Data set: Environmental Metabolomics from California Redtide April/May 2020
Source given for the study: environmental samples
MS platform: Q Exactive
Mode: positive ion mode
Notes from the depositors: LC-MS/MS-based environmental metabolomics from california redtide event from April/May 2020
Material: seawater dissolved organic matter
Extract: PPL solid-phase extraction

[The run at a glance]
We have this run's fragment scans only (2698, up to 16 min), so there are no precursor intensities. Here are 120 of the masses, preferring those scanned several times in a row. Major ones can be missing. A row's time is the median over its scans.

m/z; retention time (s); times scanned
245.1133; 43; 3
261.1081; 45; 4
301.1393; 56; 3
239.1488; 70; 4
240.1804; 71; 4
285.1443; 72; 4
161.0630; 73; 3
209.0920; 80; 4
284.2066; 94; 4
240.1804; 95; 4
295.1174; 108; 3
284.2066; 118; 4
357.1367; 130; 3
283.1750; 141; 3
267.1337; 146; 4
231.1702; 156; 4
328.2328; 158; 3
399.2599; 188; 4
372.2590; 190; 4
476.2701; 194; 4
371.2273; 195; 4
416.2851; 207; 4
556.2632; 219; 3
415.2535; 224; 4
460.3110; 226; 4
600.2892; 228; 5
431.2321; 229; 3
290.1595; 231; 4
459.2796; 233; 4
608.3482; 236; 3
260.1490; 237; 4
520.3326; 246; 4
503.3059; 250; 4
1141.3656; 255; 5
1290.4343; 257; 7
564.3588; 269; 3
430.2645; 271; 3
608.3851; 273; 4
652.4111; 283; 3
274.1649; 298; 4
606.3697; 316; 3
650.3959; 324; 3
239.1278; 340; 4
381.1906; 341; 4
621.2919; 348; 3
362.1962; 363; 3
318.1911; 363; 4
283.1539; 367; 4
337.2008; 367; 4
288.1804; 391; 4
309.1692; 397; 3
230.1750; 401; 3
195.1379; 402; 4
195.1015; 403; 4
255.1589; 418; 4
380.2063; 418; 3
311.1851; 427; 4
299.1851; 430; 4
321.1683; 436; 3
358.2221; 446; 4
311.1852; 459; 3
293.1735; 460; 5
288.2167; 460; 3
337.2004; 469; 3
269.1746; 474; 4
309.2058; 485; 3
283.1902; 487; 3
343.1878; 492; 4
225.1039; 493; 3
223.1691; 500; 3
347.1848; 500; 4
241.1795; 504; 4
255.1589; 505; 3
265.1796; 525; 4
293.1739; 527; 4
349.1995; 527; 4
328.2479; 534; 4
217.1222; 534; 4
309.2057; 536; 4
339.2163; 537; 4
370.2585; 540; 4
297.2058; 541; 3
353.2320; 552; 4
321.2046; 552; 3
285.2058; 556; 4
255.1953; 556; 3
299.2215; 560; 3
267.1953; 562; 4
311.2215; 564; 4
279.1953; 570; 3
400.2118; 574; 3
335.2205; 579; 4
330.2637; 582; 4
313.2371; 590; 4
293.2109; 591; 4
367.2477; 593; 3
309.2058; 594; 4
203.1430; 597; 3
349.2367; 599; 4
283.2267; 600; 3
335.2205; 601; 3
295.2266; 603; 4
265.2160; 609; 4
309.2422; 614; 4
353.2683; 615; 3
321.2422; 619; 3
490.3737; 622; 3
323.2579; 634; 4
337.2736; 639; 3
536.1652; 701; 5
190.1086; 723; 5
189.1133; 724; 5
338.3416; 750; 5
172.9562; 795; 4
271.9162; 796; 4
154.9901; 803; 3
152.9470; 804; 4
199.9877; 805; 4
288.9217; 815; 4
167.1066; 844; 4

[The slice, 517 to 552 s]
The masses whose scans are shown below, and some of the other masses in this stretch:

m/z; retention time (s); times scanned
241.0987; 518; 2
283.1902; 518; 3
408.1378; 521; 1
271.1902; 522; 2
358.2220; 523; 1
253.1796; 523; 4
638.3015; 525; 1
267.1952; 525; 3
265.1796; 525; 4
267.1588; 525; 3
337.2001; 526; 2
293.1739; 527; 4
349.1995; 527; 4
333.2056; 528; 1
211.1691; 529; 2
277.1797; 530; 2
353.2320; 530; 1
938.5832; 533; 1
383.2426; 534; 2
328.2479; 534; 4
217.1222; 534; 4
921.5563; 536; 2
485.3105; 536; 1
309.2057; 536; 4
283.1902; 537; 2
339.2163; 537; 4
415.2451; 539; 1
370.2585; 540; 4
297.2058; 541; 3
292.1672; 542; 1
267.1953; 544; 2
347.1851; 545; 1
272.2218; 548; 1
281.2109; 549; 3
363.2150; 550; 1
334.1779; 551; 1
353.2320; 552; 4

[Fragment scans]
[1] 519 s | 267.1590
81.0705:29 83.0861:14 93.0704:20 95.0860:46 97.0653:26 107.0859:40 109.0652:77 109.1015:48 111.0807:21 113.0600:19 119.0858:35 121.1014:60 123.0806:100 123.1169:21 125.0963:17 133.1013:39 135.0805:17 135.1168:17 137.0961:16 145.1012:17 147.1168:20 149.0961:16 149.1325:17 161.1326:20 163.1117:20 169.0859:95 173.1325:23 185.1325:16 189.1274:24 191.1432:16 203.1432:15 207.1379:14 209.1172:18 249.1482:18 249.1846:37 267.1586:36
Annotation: Ion formula C15H23O4+; adduct and structure open. Confidence 1.00.
Peak formulas, by exact mass:
267.1586 C15H23O4+ precursor
249.1482 C15H21O3+
209.1172 C12H17O3+
207.1379 C13H19O2+
203.1432 C14H19O+
191.1432 C13H19O+
189.1274 C13H17O+
185.1325 C14H17+
173.1325 C13H17+
169.0859 C9H13O3+
163.1117 C11H15O+
161.1326 C12H17+
149.1325 C11H17+
149.0961 C10H13O+
145.1012 C11H13+
135.0805 C9H11O+
125.0963 C8H13O+
123.1169 C9H15+
119.0858 C9H11+
113.0600 C6H9O2+
111.0807 C7H11O+
109.1015 C8H13+
109.0652 C7H9O+
107.0859 C8H11+
97.0653 C6H9O+
95.0860 C7H11+
93.0704 C7H9+
83.0861 C6H11+
81.0705 C6H9+

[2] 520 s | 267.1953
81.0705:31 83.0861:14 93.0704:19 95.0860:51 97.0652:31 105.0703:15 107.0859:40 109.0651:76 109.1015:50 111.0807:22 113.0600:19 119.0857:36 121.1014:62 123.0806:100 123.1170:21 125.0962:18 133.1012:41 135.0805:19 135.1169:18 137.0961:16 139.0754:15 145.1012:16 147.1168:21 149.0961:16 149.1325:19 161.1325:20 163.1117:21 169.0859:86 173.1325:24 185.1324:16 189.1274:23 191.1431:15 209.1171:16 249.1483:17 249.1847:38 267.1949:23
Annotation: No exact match. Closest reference: Walleminone, C=C1CC(O)C(O)C(C)C(=O)CC2C1CC2(C)C ([M+H]+ 253.1798), shifted by +14.0157 (+CH2). Likely C16H26O3, observed as [M+H]+. Treat the relationship as a lead only.
Peak formulas, by exact mass:
267.1949 C16H27O3+ precursor
249.1847 C16H25O2+
169.0859 C9H13O3+
163.1117 C11H15O+
161.1325 C12H17+
149.1325 C11H17+
149.0961 C10H13O+
145.1012 C11H13+
139.0754 C8H11O2+
125.0962 C8H13O+
123.1170 C9H15+
119.0857 C9H11+
113.0600 C6H9O2+
111.0807 C7H11O+
109.1015 C8H13+
109.0651 C7H9O+
107.0859 C8H11+
105.0703 C8H9+
97.0652 C6H9O+
95.0860 C7H11+
93.0704 C7H9+
83.0861 C6H11+
81.0705 C6H9+

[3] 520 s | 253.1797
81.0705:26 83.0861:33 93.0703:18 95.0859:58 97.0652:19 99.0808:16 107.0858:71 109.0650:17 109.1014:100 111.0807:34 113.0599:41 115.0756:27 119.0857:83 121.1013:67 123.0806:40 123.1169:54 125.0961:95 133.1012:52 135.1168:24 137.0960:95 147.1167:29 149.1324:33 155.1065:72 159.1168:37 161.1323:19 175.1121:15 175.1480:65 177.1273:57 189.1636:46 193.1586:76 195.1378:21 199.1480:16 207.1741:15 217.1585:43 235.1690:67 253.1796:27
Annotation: Ion formula C15H25O3+; adduct and structure open. Confidence 1.00.
Peak formulas, by exact mass:
253.1796 C15H25O3+ precursor
235.1690 C15H23O2+
217.1585 C15H21O+
207.1741 C14H23O+
199.1480 C15H19+
195.1378 C12H19O2+
193.1586 C13H21O+
189.1636 C14H21+
177.1273 C12H17O+
175.1480 C13H19+
175.1121 C12H15O+
161.1323 C12H17+
159.1168 C12H15+
155.1065 C9H15O2+
149.1324 C11H17+
125.0961 C8H13O+
123.1169 C9H15+
119.0857 C9H11+
115.0756 C6H11O2+
113.0599 C6H9O2+
111.0807 C7H11O+
109.1014 C8H13+
109.0650 C7H9O+
107.0858 C8H11+
99.0808 C6H11O+
97.0652 C6H9O+
95.0859 C7H11+
93.0703 C7H9+
83.0861 C6H11+
81.0705 C6H9+

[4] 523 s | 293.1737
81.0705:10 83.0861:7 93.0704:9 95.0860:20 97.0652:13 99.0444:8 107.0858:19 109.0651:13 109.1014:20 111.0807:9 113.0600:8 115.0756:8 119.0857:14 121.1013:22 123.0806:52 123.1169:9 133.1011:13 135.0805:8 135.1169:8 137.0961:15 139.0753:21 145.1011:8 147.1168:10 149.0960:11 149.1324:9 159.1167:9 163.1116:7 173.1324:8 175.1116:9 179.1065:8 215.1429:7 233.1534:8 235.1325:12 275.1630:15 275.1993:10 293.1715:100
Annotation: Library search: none. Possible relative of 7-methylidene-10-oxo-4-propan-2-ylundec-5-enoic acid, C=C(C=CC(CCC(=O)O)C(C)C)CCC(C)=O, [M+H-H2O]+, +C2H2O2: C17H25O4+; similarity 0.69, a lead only. Candidate ion formulas, none certain: C17H25O4+, score 0.87. If right, neutral C17H24O4, [M+H]+. Assuming C17H25O4+: assigned ions: 235.1325 C14H19O3+, 233.1534 C15H21O2+, 215.1429 C15H19O+, 179.1065 C11H15O2+, 175.1116 C12H15O+, 173.1324 C13H17+, 163.1116 C11H15O+, 159.1167 C12H15+, 149.1324 C11H17+, 149.0960 C10H13O+, 145.1011 C11H13+, 139.0753 C8H11O2+, 135.0805 C9H11O+, 123.1169 C9H15+, 119.0857 C9H11+, 115.0756 C6H11O2+, 113.0600 C6H9O2+, 111.0807 C7H11O+, 109.1014 C8H13+, 109.0651 C7H9O+, 107.0858 C8H11+, 99.0444 C5H7O2+, 97.0652 C6H9O+, 95.0860 C7H11+, 93.0704 C7H9+, 83.0861 C6H11+, 81.0705 C6H9+. Mass differences fit H2O to 275.1630, C2H4O2 to 233.1534.

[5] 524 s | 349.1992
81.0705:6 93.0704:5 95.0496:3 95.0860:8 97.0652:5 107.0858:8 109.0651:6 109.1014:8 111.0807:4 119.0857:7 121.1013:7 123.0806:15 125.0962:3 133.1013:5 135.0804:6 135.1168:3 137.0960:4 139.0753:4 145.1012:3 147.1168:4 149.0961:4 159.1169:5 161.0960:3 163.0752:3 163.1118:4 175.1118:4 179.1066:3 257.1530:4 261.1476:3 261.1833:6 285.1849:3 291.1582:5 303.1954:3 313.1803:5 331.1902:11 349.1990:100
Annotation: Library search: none. Formula: undetermined. Mass differences fit H2O to 331.1902, CH2O2 to 303.1954, CH2O2 + H2O to 285.1849. Fragments with one fitting formula: 163.1118 C11H15O+, 161.0960 C11H13O+, 159.1169 C12H15+, 149.0961 C10H13O+, 145.1012 C11H13+, 135.0804 C9H11O+, 125.0962 C8H13O+, 119.0857 C9H11+, 111.0807 C7H11O+, 109.1014 C8H13+, 109.0651 C7H9O+, 107.0858 C8H11+, 97.0652 C6H9O+, 95.0860 C7H11+, 95.0496 C6H7O+, 93.0704 C7H9+.

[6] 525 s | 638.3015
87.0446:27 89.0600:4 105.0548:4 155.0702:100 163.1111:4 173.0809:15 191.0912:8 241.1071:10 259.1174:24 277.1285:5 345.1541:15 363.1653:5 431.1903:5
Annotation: [M+NH4]+ of C28H44O15, probably CC(O)CC(=O)OC(C)CC(=O)OC(C)CC(=O)OC(C)CC(=O)OC(C)CC(=O)OC(C)CC(=O)OC(C)CC(=O)O. Confidence 0.73. Likely class: Carboxylic acids and derivatives.
Ranked candidates for C28H44O15 [M+NH4]+:
CC(O)CC(=O)OC(C)CC(=O)OC(C)CC(=O)OC(C)CC(=O)OC(C)CC(=O)OC(C)CC(=O)OC(C)CC(=O)O (0.73)
none of these (0.27)
Peak formulas, by exact mass:
363.1653 C16H27O9+
345.1541 C16H25O8+
277.1285 C12H21O7+
259.1174 C12H19O6+
241.1071 C12H17O5+
191.0912 C8H15O5+
173.0809 C8H13O4+
163.1111 C11H15O+
155.0702 C8H11O3+
105.0548 C4H9O3+
89.0600 C4H9O2+
87.0446 C4H7O2+

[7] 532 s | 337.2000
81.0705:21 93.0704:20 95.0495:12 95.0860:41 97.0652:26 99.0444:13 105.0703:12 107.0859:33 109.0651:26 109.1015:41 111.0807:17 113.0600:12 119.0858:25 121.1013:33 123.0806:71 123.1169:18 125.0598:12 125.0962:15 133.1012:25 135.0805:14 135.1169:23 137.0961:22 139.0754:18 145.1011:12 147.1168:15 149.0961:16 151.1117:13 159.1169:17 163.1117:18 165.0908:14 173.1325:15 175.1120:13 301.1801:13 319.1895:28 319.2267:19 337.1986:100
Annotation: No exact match. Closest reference: FA 18:2;O3 ([M+H-2H2O]+ 293.2111), shifted by +43.9898 (+CO2). That gives C19H29O5+. Treat the relationship as a lead only.
Peak formulas, by exact mass:
337.1986 C19H29O5+ precursor
301.1801 C19H25O3+
173.1325 C13H17+
165.0908 C10H13O2+
163.1117 C11H15O+
159.1169 C12H15+
151.1117 C10H15O+
149.0961 C10H13O+
145.1011 C11H13+
139.0754 C8H11O2+
135.0805 C9H11O+
125.0962 C8H13O+
125.0598 C7H9O2+
123.1169 C9H15+
119.0858 C9H11+
113.0600 C6H9O2+
109.1015 C8H13+
109.0651 C7H9O+
107.0859 C8H11+
105.0703 C8H9+
99.0444 C5H7O2+
97.0652 C6H9O+
95.0860 C7H11+
95.0495 C6H7O+
93.0704 C7H9+
81.0705 C6H9+

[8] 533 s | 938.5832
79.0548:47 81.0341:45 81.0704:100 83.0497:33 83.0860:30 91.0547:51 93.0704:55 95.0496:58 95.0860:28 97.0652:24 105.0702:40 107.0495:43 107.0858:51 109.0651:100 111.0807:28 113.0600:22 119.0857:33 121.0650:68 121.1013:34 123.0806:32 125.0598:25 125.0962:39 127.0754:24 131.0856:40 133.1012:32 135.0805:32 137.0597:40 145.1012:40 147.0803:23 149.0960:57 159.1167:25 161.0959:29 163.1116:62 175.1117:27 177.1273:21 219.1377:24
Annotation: Ion C50H84NO15+, likely [M+NH4]+ of C50H80O15; structure open. Confidence 0.82.
Peak formulas, by exact mass:
219.1377 C14H19O2+
177.1273 C12H17O+
175.1117 C12H15O+
163.1116 C11H15O+
161.0959 C11H13O+
159.1167 C12H15+
149.0960 C10H13O+
147.0803 C10H11O+
145.1012 C11H13+
137.0597 C8H9O2+
135.0805 C9H11O+
131.0856 C10H11+
127.0754 C7H11O2+
125.0962 C8H13O+
125.0598 C7H9O2+
121.0650 C8H9O+
119.0857 C9H11+
113.0600 C6H9O2+
111.0807 C7H11O+
109.0651 C7H9O+
107.0858 C8H11+
107.0495 C7H7O+
105.0702 C8H9+
97.0652 C6H9O+
95.0860 C7H11+
95.0496 C6H7O+
93.0704 C7H9+
91.0547 C7H7+
83.0860 C6H11+
83.0497 C5H7O+
81.0704 C6H9+
81.0341 C5H5O+
79.0548 C6H7+

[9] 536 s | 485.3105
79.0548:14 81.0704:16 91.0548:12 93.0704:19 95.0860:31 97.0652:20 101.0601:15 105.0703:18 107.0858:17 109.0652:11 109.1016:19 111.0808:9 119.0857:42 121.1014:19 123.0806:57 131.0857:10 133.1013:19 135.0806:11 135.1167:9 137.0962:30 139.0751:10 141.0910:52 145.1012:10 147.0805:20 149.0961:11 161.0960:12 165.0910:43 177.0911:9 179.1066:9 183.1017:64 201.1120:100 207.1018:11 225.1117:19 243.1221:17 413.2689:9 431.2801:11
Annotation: Ion C26H45O8+, likely [M+H]+ of C26H44O8; structure open. Confidence 0.94.
Peak formulas, by exact mass:
431.2801 C26H39O5+
413.2689 C26H37O4+
243.1221 C12H19O5+
225.1117 C12H17O4+
207.1018 C12H15O3+
201.1120 C10H17O4+
183.1017 C10H15O3+
179.1066 C11H15O2+
177.0911 C11H13O2+
165.0910 C10H13O2+
161.0960 C11H13O+
149.0961 C10H13O+
147.0805 C10H11O+
145.1012 C11H13+
141.0910 C8H13O2+
139.0751 C8H11O2+
135.0806 C9H11O+
131.0857 C10H11+
119.0857 C9H11+
111.0808 C7H11O+
109.1016 C8H13+
109.0652 C7H9O+
107.0858 C8H11+
105.0703 C8H9+
101.0601 C5H9O2+
97.0652 C6H9O+
95.0860 C7H11+
93.0704 C7H9+
91.0548 C7H7+
81.0704 C6H9+
79.0548 C6H7+

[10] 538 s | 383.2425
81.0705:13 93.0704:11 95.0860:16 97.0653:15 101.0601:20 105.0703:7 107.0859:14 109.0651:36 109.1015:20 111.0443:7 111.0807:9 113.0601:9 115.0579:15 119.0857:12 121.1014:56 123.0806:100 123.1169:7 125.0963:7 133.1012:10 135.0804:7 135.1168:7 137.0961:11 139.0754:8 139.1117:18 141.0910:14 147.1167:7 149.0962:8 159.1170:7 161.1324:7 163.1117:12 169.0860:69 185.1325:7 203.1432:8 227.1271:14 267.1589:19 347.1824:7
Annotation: Ion C21H35O6+, likely [M+H]+ of C21H34O6; structure open. Confidence 0.85.
Peak formulas, by exact mass:
267.1589 C15H23O4+
227.1271 C12H19O4+
203.1432 C14H19O+
185.1325 C14H17+
169.0860 C9H13O3+
163.1117 C11H15O+
161.1324 C12H17+
159.1170 C12H15+
149.0962 C10H13O+
141.0910 C8H13O2+
139.1117 C9H15O+
139.0754 C8H11O2+
135.0804 C9H11O+
125.0963 C8H13O+
123.1169 C9H15+
119.0857 C9H11+
113.0601 C6H9O2+
111.0807 C7H11O+
111.0443 C6H7O2+
109.1015 C8H13+
109.0651 C7H9O+
107.0859 C8H11+
105.0703 C8H9+
101.0601 C5H9O2+
97.0653 C6H9O+
95.0860 C7H11+
93.0704 C7H9+
81.0705 C6H9+

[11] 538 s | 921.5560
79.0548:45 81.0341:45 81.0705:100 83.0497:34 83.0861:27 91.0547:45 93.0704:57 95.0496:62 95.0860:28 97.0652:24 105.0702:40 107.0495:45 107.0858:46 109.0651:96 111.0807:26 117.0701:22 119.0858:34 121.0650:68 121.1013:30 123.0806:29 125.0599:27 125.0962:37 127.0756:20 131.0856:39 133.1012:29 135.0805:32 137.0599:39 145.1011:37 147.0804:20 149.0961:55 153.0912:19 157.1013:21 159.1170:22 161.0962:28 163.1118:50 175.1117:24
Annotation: Comes out with scan 8, and together they fit one molecule, C50H80O15, as [M+NH4]+ there and [M+H]+ here. So this ion is probably C50H81O15+.
Peak formulas, by exact mass:
175.1117 C12H15O+
163.1118 C11H15O+
161.0962 C11H13O+
159.1170 C12H15+
157.1013 C12H13+
153.0912 C9H13O2+
149.0961 C10H13O+
147.0804 C10H11O+
145.1011 C11H13+
137.0599 C8H9O2+
135.0805 C9H11O+
131.0856 C10H11+
127.0756 C7H11O2+
125.0962 C8H13O+
125.0599 C7H9O2+
121.0650 C8H9O+
119.0858 C9H11+
117.0701 C9H9+
111.0807 C7H11O+
109.0651 C7H9O+
107.0858 C8H11+
107.0495 C7H7O+
105.0702 C8H9+
97.0652 C6H9O+
95.0860 C7H11+
95.0496 C6H7O+
93.0704 C7H9+
91.0547 C7H7+
83.0861 C6H11+
83.0497 C5H7O+
81.0705 C6H9+
81.0341 C5H5O+
79.0548 C6H7+

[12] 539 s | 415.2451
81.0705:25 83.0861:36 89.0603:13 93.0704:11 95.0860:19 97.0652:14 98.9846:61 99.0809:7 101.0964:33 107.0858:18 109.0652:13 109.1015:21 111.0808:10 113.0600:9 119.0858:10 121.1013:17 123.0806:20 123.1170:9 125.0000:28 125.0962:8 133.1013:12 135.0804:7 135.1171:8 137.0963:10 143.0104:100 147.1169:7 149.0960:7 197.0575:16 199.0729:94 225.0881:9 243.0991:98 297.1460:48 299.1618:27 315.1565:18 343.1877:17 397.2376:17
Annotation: [M+H]+ of C18H39O8P; best candidate, uncertain: bis(2-butoxyethyl) 2-(3-hydroxybutoxy)ethyl phosphate, CCCCOCCOP(=O)(OCCOCCCC)OCCOCCC(C)O. Confidence 0.56. Likely class: Organic phosphoric acids and derivatives.
Ranked candidates for C18H39O8P [M+H]+:
bis(2-butoxyethyl) 2-(3-hydroxybutoxy)ethyl phosphate, CCCCOCCOP(=O)(OCCOCCCC)OCCOCCC(C)O (0.56)
bis(2-butoxyethyl) 2-(4-hydroxybutoxy)ethyl phosphate, CCCCOCCOP(=O)(OCCOCCCC)OCCOCCCCO (0.10)
bis(2-butoxyethyl) 2-(1-hydroxybutoxy)ethyl phosphate, CCCCOCCOP(=O)(OCCOCCCC)OCCOC(O)CCC (0.05)
bis(2-butoxyethyl) 2-(2-hydroxybutoxy)ethyl phosphate, CCCCOCCOP(=O)(OCCOCCCC)OCCOCC(O)CC (in silico) (0.04)
none of these (0.25)
Peak formulas, by exact mass:
343.1877 C14H32O7P+
315.1565 C12H28O7P+
299.1618 C12H28O6P+
297.1460 C12H26O6P+
243.0991 C8H20O6P+
225.0881 C8H18O5P+
199.0729 C6H16O5P+
197.0575 C6H14O5P+
149.0960 C10H13O+
143.0104 C2H8O5P+
135.0804 C9H11O+
125.0962 C8H13O+
125.0000 C2H6O4P+
123.1170 C9H15+
119.0858 C9H11+
113.0600 C6H9O2+
111.0808 C7H11O+
109.1015 C8H13+
109.0652 C7H9O+
107.0858 C8H11+
101.0964 C6H13O+
99.0809 C6H11O+
98.9846 H4O4P+
97.0652 C6H9O+
95.0860 C7H11+
93.0704 C7H9+
89.0603 C4H9O2+
83.0861 C6H11+
81.0705 C6H9+

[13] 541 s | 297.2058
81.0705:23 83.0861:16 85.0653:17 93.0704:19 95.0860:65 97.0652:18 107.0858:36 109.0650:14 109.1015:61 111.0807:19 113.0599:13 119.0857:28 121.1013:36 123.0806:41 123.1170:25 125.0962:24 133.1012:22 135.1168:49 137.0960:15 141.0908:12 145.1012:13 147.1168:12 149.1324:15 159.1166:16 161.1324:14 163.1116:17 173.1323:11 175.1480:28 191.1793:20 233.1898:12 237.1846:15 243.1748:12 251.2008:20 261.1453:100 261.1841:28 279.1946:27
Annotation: Ion formula C17H29O4+; adduct and structure open. Confidence 0.97.
Peak formulas, by exact mass:
251.2008 C16H27O2+
243.1748 C17H23O+
237.1846 C15H25O2+
233.1898 C16H25O+
191.1793 C14H23+
175.1480 C13H19+
163.1116 C11H15O+
161.1324 C12H17+
159.1166 C12H15+
149.1324 C11H17+
145.1012 C11H13+
141.0908 C8H13O2+
125.0962 C8H13O+
123.1170 C9H15+
119.0857 C9H11+
113.0599 C6H9O2+
111.0807 C7H11O+
109.1015 C8H13+
109.0650 C7H9O+
107.0858 C8H11+
97.0652 C6H9O+
95.0860 C7H11+
93.0704 C7H9+
85.0653 C5H9O+
83.0861 C6H11+
81.0705 C6H9+

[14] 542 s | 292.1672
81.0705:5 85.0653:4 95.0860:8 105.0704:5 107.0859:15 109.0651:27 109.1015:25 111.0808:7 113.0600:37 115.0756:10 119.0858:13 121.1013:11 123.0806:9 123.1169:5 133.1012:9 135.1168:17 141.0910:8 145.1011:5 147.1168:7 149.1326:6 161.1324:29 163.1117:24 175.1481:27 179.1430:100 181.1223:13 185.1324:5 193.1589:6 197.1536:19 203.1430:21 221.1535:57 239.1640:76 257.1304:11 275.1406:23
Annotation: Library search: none. Formula: undetermined. Mass differences fit NH3 to 275.1406, H2O + NH3 to 257.1304. Fragments with one fitting formula: 163.1117 C11H15O+, 161.1324 C12H17+, 149.1326 C11H17+, 145.1011 C11H13+, 141.0910 C8H13O2+, 119.0858 C9H11+, 115.0756 C6H11O2+, 113.0600 C6H9O2+, 111.0808 C7H11O+, 109.1015 C8H13+, 109.0651 C7H9O+, 107.0859 C8H11+, 95.0860 C7H11+.

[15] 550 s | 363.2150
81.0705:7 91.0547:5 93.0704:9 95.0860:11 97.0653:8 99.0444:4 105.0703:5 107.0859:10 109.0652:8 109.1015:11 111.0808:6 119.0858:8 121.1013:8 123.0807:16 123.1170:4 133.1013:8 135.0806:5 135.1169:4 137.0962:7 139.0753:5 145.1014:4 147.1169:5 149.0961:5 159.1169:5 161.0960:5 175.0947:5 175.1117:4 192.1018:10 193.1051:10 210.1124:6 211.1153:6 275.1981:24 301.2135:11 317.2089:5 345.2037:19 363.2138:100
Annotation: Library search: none. Formula: undetermined. Fragments with one fitting formula: 161.0960 C11H13O+, 159.1169 C12H15+, 149.0961 C10H13O+, 145.1014 C11H13+, 135.0806 C9H11O+, 123.1170 C9H15+, 119.0858 C9H11+, 111.0808 C7H11O+, 109.1015 C8H13+, 109.0652 C7H9O+, 107.0859 C8H11+, 105.0703 C8H9+, 99.0444 C5H7O2+, 97.0653 C6H9O+, 95.0860 C7H11+, 93.0704 C7H9+, 91.0547 C7H7+.

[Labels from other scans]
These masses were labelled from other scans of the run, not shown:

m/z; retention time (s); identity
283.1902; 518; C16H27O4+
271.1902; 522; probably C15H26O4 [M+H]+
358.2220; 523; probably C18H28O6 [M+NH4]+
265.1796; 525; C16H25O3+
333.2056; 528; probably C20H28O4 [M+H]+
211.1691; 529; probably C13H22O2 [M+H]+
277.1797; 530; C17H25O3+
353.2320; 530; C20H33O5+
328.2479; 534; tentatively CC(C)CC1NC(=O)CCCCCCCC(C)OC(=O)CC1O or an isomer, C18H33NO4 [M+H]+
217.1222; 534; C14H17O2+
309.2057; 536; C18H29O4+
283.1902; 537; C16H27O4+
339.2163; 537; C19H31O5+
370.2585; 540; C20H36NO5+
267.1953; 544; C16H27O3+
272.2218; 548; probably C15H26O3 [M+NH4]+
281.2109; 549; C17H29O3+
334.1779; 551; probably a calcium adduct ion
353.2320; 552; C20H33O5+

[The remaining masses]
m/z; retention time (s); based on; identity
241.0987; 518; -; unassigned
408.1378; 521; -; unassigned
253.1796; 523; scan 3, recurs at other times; C15H25O3+ (perhaps background, or a peak's tail)
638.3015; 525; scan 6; likely CC(O)CC(=O)OC(C)CC(=O)OC(C)CC(=O)OC(C)CC(=O)OC(C)CC(=O)OC(C)CC(=O)OC(C)CC(=O)O, C28H44O15 [M+NH4]+, usually a lab contaminant
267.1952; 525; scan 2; probably C16H26O3 [M+H]+
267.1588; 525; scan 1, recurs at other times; C15H23O4+ (perhaps background, or a peak's tail)
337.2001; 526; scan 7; C19H29O5+
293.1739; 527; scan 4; unassigned
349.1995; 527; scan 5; unassigned
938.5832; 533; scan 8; probably C50H80O15 [M+NH4]+
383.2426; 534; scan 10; probably C21H34O6 [M+H]+
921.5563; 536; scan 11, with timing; probably [M+H]+ of the molecule that gives 938.5832 (C50H80O15)
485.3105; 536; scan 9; probably C26H44O8 [M+H]+
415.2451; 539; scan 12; tentatively bis(2-butoxyethyl) 2-(3-hydroxybutoxy)ethyl phosphate, C18H39O8P [M+H]+, usually a lab contaminant
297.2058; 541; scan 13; C17H29O4+
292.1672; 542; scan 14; unassigned
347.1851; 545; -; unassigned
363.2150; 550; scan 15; unassigned

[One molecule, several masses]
- At 533 s, 2 masses probably come from one molecule, C50H80O15: 938.5832 [M+NH4]+ and 921.5563 [M+H]+.